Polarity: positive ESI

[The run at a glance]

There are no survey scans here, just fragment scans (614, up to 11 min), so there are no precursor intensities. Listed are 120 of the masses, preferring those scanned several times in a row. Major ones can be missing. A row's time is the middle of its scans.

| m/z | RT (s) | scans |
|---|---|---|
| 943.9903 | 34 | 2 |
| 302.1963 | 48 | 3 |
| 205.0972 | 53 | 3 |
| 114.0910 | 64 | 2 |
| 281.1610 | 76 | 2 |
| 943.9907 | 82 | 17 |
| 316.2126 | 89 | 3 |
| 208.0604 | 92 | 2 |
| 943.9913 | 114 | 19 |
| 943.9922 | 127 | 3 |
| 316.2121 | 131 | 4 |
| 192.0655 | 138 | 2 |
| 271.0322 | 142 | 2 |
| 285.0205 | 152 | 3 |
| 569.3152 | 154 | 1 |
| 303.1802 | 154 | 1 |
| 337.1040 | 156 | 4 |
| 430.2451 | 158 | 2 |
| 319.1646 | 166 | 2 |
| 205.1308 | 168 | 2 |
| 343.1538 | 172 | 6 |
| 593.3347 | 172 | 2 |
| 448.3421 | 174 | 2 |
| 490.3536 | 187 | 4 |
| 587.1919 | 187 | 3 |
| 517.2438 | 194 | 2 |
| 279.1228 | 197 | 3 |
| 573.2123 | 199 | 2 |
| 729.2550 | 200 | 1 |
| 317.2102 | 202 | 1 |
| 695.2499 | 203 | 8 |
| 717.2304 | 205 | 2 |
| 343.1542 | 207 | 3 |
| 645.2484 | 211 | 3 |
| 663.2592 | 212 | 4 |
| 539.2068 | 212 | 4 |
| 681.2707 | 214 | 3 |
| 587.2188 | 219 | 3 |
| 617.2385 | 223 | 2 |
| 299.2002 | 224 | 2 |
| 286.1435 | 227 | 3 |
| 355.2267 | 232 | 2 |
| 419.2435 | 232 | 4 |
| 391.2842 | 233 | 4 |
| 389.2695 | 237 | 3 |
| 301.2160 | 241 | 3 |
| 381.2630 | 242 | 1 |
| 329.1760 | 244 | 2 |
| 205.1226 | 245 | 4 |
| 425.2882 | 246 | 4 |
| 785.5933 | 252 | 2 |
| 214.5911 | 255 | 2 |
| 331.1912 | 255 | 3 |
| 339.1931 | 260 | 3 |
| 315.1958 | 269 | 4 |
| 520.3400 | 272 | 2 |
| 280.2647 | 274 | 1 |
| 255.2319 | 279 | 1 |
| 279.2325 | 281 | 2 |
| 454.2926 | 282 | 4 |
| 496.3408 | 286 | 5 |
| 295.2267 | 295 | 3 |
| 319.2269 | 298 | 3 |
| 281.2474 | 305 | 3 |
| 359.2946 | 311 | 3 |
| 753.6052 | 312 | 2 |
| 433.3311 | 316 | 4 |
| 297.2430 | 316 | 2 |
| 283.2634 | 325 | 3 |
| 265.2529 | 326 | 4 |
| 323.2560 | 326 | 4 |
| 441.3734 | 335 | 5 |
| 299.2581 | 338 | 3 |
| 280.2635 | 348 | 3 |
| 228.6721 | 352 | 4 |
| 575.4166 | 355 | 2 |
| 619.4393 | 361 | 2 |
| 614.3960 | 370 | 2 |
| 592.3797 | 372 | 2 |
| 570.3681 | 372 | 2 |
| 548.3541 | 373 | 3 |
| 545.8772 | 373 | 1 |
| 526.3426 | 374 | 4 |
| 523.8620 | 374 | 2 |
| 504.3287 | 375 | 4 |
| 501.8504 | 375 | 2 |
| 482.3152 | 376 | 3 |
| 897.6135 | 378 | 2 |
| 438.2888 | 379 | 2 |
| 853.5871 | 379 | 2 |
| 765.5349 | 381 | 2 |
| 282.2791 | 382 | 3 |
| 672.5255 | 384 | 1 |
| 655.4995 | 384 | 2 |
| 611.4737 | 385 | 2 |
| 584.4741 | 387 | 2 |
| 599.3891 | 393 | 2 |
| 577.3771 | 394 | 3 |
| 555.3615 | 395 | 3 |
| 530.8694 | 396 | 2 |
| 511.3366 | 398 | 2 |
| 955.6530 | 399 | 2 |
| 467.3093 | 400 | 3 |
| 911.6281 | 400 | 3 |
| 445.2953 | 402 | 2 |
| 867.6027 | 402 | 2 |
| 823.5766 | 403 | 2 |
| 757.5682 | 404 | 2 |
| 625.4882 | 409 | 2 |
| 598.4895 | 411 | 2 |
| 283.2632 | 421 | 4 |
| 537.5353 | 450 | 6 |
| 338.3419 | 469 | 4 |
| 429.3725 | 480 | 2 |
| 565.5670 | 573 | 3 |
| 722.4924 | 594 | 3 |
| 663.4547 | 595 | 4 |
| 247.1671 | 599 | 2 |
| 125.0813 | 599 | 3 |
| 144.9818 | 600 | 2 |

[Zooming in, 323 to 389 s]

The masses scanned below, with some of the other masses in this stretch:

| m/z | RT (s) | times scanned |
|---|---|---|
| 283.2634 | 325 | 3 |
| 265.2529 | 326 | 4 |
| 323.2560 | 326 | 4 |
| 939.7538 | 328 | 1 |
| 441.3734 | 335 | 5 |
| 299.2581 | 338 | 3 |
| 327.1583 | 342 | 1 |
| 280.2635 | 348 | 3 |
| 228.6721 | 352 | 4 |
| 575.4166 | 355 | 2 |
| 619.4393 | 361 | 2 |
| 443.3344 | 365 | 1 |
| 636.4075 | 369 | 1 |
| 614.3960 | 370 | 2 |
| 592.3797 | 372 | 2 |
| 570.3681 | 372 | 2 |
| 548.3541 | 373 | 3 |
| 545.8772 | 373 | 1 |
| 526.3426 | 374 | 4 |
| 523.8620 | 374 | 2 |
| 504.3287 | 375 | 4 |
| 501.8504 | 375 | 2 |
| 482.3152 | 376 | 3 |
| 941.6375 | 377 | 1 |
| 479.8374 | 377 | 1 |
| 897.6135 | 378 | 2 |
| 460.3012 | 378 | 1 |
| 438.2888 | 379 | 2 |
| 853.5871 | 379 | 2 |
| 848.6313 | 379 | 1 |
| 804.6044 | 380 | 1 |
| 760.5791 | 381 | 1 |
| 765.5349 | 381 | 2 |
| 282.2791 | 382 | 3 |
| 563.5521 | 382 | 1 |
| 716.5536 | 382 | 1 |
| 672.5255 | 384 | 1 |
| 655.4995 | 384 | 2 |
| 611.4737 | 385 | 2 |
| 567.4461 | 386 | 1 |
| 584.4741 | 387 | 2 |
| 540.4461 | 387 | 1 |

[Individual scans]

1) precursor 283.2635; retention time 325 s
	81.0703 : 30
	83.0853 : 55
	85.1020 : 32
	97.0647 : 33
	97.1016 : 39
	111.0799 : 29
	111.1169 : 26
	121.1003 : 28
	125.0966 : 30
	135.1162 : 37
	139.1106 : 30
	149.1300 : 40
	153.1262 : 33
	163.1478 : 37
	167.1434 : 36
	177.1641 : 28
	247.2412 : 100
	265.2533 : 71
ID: Ion formula C18H35O2+; adduct and structure open. (p = 1.00).
Peak assignments: 81.0703: C6H9+; 83.0853: C6H11+; 85.1020: C6H13+; 97.0647: C6H9O+; 97.1016: C7H13+; 111.0799: C7H11O+; 111.1169: C8H15+; 121.1003: C9H13+; 125.0966: C8H13O+; 135.1162: C10H15+; 139.1106: C9H15O+; 153.1262: C10H17O+; 167.1434: C11H19O+; 247.2412: C18H31+; 265.2533: C18H33O+

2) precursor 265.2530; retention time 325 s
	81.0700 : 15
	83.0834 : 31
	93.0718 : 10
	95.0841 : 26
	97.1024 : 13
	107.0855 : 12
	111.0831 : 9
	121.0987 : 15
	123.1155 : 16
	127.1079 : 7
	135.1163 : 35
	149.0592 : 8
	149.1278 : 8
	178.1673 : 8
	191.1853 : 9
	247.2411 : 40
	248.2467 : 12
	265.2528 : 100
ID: Ion formula C18H33O+; adduct and structure open. A better scan would help confirm this.

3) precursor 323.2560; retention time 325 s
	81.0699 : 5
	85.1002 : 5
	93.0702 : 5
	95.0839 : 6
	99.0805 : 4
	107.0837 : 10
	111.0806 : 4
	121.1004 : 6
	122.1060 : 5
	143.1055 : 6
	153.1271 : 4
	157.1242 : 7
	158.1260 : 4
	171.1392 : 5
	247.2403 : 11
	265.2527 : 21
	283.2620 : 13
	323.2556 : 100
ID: Tentative composition C20H35O3+. A better scan would help confirm this. (p = 0.78).
Possible structures for C20H34O3 [M+H]+ (probability): oxiren-2-yl (Z)-octadec-9-enoate, CCCCCCCCC=CCCCCCCCC(=O)OC1=CO1 (0.15); something else (0.85)
Peak assignments: 81.0699: C6H9+; 85.1002: C6H13+; 93.0702: C7H9+; 99.0805: C6H11O+; 111.0806: C7H11O+; 121.1004: C9H13+; 143.1055: C8H15O2+; 153.1271: C10H17O+; 247.2403: C18H31+; 265.2527: C18H33O+; 323.2556: C20H35O3+ (precursor)

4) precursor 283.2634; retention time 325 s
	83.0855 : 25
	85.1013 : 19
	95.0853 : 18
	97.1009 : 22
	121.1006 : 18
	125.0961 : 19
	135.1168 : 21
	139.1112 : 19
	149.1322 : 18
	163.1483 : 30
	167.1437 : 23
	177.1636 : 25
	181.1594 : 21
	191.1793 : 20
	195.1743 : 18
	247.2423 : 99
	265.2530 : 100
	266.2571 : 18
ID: Ion formula C18H35O2+; adduct and structure open. (p = 1.00).
Peak assignments: 83.0855: C6H11+; 85.1013: C6H13+; 95.0853: C7H11+; 97.1009: C7H13+; 121.1006: C9H13+; 125.0961: C8H13O+; 135.1168: C10H15+; 139.1112: C9H15O+; 149.1322: C11H17+; 167.1437: C11H19O+; 181.1594: C12H21O+; 195.1743: C13H23O+; 247.2423: C18H31+; 265.2530: C18H33O+

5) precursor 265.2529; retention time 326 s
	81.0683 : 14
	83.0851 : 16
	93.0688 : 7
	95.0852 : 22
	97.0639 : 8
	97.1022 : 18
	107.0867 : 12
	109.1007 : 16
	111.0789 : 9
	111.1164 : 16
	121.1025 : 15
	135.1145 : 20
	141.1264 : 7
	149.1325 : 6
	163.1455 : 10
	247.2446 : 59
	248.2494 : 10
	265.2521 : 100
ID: Ion formula C18H33O+; adduct and structure open.

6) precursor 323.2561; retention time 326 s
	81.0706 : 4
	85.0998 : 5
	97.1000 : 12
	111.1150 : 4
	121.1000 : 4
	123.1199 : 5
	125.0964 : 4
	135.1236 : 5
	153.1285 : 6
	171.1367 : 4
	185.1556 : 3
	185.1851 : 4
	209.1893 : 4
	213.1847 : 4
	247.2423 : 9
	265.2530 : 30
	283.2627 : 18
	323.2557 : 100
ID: Tentative composition C18H36NaO3+. (p = 0.85).
Peak assignments: 81.0706: C6H9+; 97.1000: C7H13+; 121.1000: C9H13+; 125.0964: C8H13O+; 171.1367: C10H19O2+; 209.1893: C14H25O+; 213.1847: C13H25O2+; 247.2423: C18H31+; 265.2530: C18H33O+; 283.2627: C18H35O2+; 323.2557: C18H36NaO3+ (precursor)

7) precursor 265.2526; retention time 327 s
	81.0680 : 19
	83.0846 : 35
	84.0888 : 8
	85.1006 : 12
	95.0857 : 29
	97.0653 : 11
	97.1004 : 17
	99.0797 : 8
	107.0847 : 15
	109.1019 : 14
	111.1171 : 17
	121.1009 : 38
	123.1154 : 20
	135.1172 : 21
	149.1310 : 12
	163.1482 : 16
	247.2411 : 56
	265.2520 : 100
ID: Ion formula C18H33O+; adduct and structure open. (p = 1.00). Likely class: Fatty Acyls.
Peak assignments: 83.0846: C6H11+; 85.1006: C6H13+; 95.0857: C7H11+; 97.0653: C6H9O+; 97.1004: C7H13+; 99.0797: C6H11O+; 107.0847: C8H11+; 109.1019: C8H13+; 111.1171: C8H15+; 121.1009: C9H13+; 135.1172: C10H15+; 163.1482: C12H19+; 247.2411: C18H31+; 265.2520: C18H33O+ (precursor)

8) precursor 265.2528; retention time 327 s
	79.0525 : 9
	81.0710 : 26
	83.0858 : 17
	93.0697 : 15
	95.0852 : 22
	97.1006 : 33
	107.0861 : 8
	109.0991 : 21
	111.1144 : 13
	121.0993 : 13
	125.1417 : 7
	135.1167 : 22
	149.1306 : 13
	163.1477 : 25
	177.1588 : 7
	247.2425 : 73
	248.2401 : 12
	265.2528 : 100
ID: [M+H-H2O]+ of FA 18:1, C18H34O2. (p = 0.93).
Peak assignments: 83.0858: C6H11+; 93.0697: C7H9+; 95.0852: C7H11+; 97.1006: C7H13+; 107.0861: C8H11+; 135.1167: C10H15+; 163.1477: C12H19+; 247.2425: C18H31+; 265.2528: C18H33O+ (precursor)

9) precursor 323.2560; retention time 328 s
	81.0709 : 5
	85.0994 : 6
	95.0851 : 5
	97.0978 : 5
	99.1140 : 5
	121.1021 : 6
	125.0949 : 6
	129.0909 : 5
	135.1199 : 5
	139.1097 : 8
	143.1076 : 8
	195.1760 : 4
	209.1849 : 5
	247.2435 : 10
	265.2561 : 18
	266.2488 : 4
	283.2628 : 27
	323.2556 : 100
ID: Tentative composition C18H36NaO3+. (p = 0.85).
Peak assignments: 81.0709: C6H9+; 95.0851: C7H11+; 121.1021: C9H13+; 125.0949: C8H13O+; 129.0909: C7H13O2+; 139.1097: C7H16NaO+; 143.1076: C8H15O2+; 247.2435: C18H31+; 283.2628: C18H35O2+; 323.2556: C18H36NaO3+ (precursor)

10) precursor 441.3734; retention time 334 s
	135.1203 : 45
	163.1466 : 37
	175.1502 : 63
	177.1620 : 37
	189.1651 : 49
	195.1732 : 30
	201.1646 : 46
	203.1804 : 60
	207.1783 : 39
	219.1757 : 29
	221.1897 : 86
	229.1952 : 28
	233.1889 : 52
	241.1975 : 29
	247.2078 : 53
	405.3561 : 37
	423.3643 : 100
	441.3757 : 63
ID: Ion formula C30H49O2+; adduct and structure open.

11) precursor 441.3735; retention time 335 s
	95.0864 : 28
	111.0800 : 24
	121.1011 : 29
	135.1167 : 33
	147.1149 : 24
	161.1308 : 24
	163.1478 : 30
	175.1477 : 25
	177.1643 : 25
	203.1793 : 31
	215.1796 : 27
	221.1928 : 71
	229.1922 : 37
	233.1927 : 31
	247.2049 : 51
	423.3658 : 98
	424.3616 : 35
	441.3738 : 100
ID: Ion formula C30H49O2+; adduct and structure open.

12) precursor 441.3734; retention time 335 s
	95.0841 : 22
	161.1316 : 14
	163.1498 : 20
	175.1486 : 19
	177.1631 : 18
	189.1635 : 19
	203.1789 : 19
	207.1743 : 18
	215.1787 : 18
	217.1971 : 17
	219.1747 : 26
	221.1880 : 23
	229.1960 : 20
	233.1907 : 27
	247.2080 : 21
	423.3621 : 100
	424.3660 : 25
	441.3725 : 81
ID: Ion formula C30H49O2+; adduct and structure open. (p = 1.00).
Possible structures for C30H48O2 [M+H]+ (probability): Soyaspongenol C, CC1(C)C=CC2(C)CCC3(C)C(=CCC4C5(C)CCC(O)C(C)(CO)C5CCC43C)C2C1 (0.09); allobetulone, CC1(C)CCC23CCC4(C)C(CCC5C6(C)CCC(=O)C(C)(C)C6CCC54C)C2C1OC3 (0.07); CC1(C)CCC23CCC4(C)C(CCC5C6(C)CC(=O)CC(C)(C)C6CCC54C)C2C1OC3 (0.06); something else (0.78)
Peak assignments: 161.1316: C12H17+; 175.1486: C13H19+; 177.1631: C13H21+; 189.1635: C14H21+; 203.1789: C15H23+; 207.1743: C14H23O+; 215.1787: C16H23+; 219.1747: C15H23O+; 229.1960: C17H25+; 233.1907: C16H25O+; 423.3621: C30H47O+; 441.3725: C30H49O2+ (precursor)

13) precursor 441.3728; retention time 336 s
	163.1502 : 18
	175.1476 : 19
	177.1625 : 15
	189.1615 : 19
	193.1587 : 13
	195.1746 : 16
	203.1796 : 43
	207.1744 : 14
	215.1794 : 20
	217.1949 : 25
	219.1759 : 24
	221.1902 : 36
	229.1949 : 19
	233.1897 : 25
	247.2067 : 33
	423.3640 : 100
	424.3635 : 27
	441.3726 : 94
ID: Ion formula C30H49O2+; adduct and structure open. (p = 1.00). Likely class: Prenol lipids.
Peak assignments: 175.1476: C13H19+; 177.1625: C13H21+; 193.1587: C13H21O+; 195.1746: C13H23O+; 203.1796: C15H23+; 207.1744: C14H23O+; 215.1794: C16H23+; 217.1949: C16H25+; 221.1902: C15H25O+; 229.1949: C17H25+; 233.1897: C16H25O+; 247.2067: C17H27O+; 423.3640: C30H47O+; 441.3726: C30H49O2+ (precursor)

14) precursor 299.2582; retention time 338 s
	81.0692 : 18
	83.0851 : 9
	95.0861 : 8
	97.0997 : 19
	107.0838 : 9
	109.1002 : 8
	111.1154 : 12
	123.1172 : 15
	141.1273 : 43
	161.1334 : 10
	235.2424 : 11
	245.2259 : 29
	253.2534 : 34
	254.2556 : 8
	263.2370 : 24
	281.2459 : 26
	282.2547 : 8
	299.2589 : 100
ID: Ion formula C18H35O3+; adduct and structure open. (p = 1.00).
Peak assignments: 81.0692: C6H9+; 83.0851: C6H11+; 95.0861: C7H11+; 109.1002: C8H13+; 123.1172: C9H15+; 141.1273: C9H17O+; 161.1334: C12H17+; 235.2424: C17H31+; 245.2259: C18H29+; 253.2534: C17H33O+; 263.2370: C18H31O+; 281.2459: C18H33O2+; 299.2589: C18H35O3+ (precursor)

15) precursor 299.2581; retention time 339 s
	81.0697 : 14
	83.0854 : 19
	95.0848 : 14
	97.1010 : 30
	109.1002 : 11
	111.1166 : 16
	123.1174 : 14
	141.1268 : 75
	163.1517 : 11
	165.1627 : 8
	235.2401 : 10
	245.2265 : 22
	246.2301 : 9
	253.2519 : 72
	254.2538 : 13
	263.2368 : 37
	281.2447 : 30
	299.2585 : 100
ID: Ion formula C18H35O3+; adduct and structure open. (p = 1.00).
Peak assignments: 81.0697: C6H9+; 83.0854: C6H11+; 95.0848: C7H11+; 97.1010: C7H13+; 109.1002: C8H13+; 111.1166: C8H15+; 123.1174: C9H15+; 141.1268: C9H17O+; 165.1627: C12H21+; 245.2265: C18H29+; 253.2519: C17H33O+; 263.2368: C18H31O+; 299.2585: C18H35O3+ (precursor)

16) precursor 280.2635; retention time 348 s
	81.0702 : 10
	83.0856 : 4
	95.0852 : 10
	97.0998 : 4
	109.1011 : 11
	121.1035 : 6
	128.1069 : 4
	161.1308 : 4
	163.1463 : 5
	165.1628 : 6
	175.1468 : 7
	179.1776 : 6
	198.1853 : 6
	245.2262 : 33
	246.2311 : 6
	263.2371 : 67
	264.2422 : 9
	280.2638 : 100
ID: Ion formula C18H34NO+; adduct and structure open. (p = 1.00).
Peak assignments: 81.0702: C6H9+; 83.0856: C6H11+; 95.0852: C7H11+; 109.1011: C8H13+; 128.1069: C7H14NO+; 165.1628: C12H21+; 198.1853: C12H24NO+; 245.2262: C18H29+; 263.2371: C18H31O+; 280.2638: C18H34NO+ (precursor)

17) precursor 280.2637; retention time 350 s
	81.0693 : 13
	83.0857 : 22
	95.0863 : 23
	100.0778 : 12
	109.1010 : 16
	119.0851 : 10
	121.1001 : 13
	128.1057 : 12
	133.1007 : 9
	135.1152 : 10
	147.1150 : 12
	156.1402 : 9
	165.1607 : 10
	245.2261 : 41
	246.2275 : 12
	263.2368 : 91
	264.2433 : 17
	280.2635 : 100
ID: Ion formula C18H34NO+; adduct and structure open. (p = 1.00).
Peak assignments: 81.0693: C6H9+; 83.0857: C6H11+; 95.0863: C7H11+; 109.1010: C8H13+; 119.0851: C9H11+; 121.1001: C9H13+; 133.1007: C10H13+; 245.2261: C18H29+; 263.2368: C18H31O+; 280.2635: C18H34NO+ (precursor)

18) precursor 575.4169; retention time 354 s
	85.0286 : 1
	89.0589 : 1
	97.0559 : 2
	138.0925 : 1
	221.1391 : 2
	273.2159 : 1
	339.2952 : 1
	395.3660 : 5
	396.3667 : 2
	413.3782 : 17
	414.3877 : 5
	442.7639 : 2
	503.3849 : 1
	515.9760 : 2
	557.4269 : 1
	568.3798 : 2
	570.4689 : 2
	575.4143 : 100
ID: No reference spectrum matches. Formula: undetermined. Fragments with one fitting formula: 89.0589 C4H9O2+, 85.0286 C4H5O2+.

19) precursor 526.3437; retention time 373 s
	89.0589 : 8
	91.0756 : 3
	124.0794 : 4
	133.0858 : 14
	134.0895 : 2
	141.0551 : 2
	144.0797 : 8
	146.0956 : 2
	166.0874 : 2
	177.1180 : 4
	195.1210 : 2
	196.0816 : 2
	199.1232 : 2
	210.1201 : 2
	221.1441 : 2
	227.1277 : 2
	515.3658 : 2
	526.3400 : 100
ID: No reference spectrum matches. Formula: undetermined. Fragments with one fitting formula: 146.0956 C10H12N+, 141.0551 C7H9O3+, 91.0756 C4H11O2+, 89.0589 C4H9O2+. Possible markers: 89.0589 (polyethylene glycol unit).

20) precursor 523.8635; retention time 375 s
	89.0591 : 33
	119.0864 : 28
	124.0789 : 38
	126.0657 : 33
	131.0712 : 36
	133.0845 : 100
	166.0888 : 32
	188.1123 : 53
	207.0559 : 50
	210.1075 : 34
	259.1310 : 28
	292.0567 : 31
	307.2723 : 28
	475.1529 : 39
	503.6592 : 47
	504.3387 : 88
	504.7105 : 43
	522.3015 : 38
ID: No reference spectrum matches. Formula: undetermined. Fragments with one fitting formula: 119.0864 C9H11+, 89.0591 C4H9O2+. Possible markers: 89.0591 (polyethylene glycol unit).

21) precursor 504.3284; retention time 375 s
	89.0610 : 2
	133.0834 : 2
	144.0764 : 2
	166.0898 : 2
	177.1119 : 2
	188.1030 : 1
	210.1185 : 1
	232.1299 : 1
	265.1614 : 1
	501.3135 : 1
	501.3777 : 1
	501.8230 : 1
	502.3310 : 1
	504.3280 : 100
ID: Tentative composition C29H46NO6+. The call may need more than this one scan.

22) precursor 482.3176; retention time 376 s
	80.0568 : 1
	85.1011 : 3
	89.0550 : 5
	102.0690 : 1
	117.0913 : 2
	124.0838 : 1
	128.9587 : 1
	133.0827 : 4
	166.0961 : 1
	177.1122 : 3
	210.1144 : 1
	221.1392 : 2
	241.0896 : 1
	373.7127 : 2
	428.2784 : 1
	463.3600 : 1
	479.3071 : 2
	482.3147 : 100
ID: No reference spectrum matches. Formula: undetermined. Fragments with one fitting formula: 117.0913 C6H13O2+, 85.1011 C6H13+.

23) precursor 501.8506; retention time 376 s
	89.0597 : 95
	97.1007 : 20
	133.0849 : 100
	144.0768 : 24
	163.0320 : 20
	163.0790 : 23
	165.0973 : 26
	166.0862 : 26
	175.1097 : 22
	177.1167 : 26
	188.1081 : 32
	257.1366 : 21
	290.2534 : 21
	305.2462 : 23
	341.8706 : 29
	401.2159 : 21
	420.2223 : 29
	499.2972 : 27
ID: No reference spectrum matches. Formula: undetermined. Fragments with one fitting formula: 97.1007 C7H13+, 89.0597 C4H9O2+. Possible markers: 89.0597 (polyethylene glycol unit).

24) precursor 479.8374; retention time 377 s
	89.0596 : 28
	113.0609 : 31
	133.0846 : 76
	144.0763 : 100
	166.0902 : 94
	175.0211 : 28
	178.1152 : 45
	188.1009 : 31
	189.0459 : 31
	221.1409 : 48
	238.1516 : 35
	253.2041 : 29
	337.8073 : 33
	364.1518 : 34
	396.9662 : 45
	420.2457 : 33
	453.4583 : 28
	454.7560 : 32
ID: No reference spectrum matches. Formula: undetermined. Fragments with one fitting formula: 89.0596 C4H9O2+. Possible markers: 89.0596 (polyethylene glycol unit).

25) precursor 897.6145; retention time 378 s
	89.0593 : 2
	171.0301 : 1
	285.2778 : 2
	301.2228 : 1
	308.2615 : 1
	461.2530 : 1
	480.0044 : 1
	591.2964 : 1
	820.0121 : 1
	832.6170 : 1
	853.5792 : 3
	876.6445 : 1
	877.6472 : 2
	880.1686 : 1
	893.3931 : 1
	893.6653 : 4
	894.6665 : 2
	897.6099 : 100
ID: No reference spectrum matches. Formula: undetermined. Fragments with one fitting formula: 89.0593 C4H9O2+. Possible markers: 89.0593 (polyethylene glycol unit).

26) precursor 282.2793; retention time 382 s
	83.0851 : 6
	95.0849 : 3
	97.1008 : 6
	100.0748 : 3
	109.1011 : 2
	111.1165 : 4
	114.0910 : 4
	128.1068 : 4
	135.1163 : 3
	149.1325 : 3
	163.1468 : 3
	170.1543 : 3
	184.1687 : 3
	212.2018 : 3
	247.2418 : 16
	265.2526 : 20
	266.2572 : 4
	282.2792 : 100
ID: Ion formula C18H36NO+; adduct and structure open. (p = 0.99). Likely class: Fatty Acyls.
Peak assignments: 83.0851: C6H11+; 95.0849: C7H11+; 97.1008: C7H13+; 100.0748: C5H10NO+; 109.1011: C8H13+; 111.1165: C8H15+; 114.0910: C6H12NO+; 128.1068: C7H14NO+; 135.1163: C10H15+; 149.1325: C11H17+; 170.1543: C10H20NO+; 184.1687: C11H22NO+; 212.2018: C13H26NO+; 247.2418: C18H31+; 265.2526: C18H33O+; 282.2792: C18H36NO+ (precursor)

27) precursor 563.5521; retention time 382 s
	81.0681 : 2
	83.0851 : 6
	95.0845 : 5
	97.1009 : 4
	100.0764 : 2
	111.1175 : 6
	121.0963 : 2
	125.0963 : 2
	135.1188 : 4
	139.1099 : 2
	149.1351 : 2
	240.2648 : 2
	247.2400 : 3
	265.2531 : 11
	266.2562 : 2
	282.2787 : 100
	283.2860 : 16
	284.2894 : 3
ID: Ion formula C36H71N2O2+; adduct and structure open. (p = 1.00). Likely class: Fatty Acyls.
Peak assignments: 83.0851: C6H11+; 95.0845: C7H11+; 97.1009: C7H13+; 111.1175: C8H15+; 265.2531: C18H33O+; 282.2787: C18H36NO+

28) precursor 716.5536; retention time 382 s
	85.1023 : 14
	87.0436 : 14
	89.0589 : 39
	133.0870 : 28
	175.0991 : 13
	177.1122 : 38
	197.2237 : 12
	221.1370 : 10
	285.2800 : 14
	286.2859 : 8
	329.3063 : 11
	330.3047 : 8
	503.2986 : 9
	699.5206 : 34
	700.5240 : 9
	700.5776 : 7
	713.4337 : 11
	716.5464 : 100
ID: Ion formula C36H78NO12+; adduct and structure open. (p = 0.95). Likely class: Organooxygen compounds.
Peak assignments: 87.0436: C4H7O2+; 89.0589: C4H9O2+; 175.0991: C11H13NO+•; 177.1122: C8H17O4+; 221.1370: C10H21O5+; 285.2800: C18H37O2+; 329.3063: C20H41O3+; 699.5206: C36H75O12+; 716.5464: C36H78NO12+ (precursor)

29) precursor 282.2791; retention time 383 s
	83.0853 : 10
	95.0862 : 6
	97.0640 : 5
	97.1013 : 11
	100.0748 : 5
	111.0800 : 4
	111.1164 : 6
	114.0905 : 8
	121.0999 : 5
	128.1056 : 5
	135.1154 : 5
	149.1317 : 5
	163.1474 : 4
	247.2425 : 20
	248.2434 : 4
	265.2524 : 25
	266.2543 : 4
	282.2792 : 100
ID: A weak lead: FA 18:1 amide, C18H35NO, [M+H]+. (p = 0.54).
Peak assignments: 83.0853: C6H11+; 95.0862: C7H11+; 97.0640: C6H9O+; 97.1013: C7H13+; 100.0748: C5H10NO+; 111.0800: C7H11O+; 111.1164: C8H15+; 114.0905: C6H12NO+; 149.1317: C11H17+; 247.2425: C18H31+; 265.2524: C18H33O+; 282.2792: C18H36NO+ (precursor)

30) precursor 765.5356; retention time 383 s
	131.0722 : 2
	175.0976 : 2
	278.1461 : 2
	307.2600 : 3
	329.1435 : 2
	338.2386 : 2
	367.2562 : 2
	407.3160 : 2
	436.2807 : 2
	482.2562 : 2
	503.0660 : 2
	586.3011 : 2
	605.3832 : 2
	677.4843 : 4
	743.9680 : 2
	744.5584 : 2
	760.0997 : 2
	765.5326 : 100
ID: Tentative composition C38H78NaO13+. Another ion of the same compound would help confirm this.

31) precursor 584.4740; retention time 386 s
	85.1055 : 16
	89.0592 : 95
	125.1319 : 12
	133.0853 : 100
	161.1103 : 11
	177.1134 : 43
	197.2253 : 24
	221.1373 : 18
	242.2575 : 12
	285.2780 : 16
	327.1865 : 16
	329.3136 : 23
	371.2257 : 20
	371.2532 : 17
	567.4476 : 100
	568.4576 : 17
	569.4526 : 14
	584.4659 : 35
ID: Ion formula C30H66NO9+; adduct and structure open. (p = 0.96). Likely class: Organooxygen compounds.
Peak assignments: 89.0592: C4H9O2+; 125.1319: C9H17+; 133.0853: C6H13O3+; 177.1134: C11H15NO+•; 197.2253: C14H29+; 221.1373: C10H21O5+; 285.2780: C18H37O2+; 371.2257: C16H35O9+; 567.4476: C30H63O9+; 584.4659: C30H66NO9+ (precursor)

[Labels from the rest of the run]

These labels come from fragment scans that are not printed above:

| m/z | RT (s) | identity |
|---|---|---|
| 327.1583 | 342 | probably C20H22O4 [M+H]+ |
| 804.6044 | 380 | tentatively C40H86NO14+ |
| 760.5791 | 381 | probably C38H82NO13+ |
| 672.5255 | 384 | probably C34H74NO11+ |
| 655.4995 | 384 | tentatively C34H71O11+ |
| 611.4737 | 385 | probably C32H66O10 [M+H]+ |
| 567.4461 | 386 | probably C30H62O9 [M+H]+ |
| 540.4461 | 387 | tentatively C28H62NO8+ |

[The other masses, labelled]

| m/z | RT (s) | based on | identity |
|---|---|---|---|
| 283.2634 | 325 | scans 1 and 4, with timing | probably [M+H]+ of the molecule that gives 265.2529 (FA 18:1) |
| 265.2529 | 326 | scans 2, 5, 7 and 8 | FA 18:1, C18H34O2 [M+H-H2O]+ |
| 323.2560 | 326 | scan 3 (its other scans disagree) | tentatively C20H35O3+ |
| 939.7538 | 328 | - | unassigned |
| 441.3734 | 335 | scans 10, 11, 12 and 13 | probably C30H49O2+ |
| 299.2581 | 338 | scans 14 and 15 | C18H35O3+ |
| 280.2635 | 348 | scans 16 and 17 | C18H34NO+ |
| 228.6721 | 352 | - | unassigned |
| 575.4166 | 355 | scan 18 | unassigned |
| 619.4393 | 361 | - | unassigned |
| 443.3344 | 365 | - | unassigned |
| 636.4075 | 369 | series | likely an ethoxylated polymer, one of a series with steps of C2H4O |
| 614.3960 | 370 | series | likely an ethoxylated polymer, one of a series with steps of C2H4O |
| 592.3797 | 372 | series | likely an ethoxylated polymer, one of a series with steps of C2H4O |
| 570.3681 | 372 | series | likely an ethoxylated polymer, one of a series with steps of C2H4O |
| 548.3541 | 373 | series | likely an ethoxylated polymer, one of a series with steps of C2H4O |
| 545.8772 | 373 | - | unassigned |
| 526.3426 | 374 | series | likely an ethoxylated polymer, one of a series with steps of C2H4O |
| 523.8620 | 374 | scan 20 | unassigned |
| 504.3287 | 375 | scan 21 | tentatively C29H46NO6+, in a PEG-type series, so probably a contaminant |
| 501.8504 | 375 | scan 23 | unassigned |
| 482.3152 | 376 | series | likely an ethoxylated polymer, one of a series with steps of C2H4O |
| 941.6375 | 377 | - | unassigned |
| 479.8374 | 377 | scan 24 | unassigned |
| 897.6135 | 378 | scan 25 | unassigned |
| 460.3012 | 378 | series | likely an ethoxylated polymer, one of a series with steps of C2H4O |
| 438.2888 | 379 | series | likely an ethoxylated polymer, one of a series with steps of C2H4O |
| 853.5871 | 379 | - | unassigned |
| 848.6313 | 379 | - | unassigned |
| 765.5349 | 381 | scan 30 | tentatively C38H78NaO13+ |
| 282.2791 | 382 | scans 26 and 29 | tentatively FA 18:1 amide, C18H35NO [M+H]+, usually a lab contaminant |
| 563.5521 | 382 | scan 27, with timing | probably [2M+H]+ of the molecule that gives 282.2791 (tentatively FA 18:1 amide), usually a lab contaminant |
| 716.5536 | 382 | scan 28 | C36H78NO12+ |
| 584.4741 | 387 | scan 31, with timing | probably [M+NH4]+ of the molecule that gives 567.4461 (C30H62O9) |

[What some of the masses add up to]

- At 326 s, 2 masses probably come from one molecule, FA 18:1 (C18H34O2): 265.2529 [M+H-H2O]+ and 283.2634 [M+H]+.
- At 382 s, 2 masses probably come from one molecule, tentatively FA 18:1 amide (C18H35NO), usually a lab contaminant: 282.2791 [M+H]+ and 563.5521 [2M+H]+.
- At 386 s, 2 masses probably come from one molecule, C30H62O9: 567.4461 [M+H]+ and 584.4741 [M+NH4]+.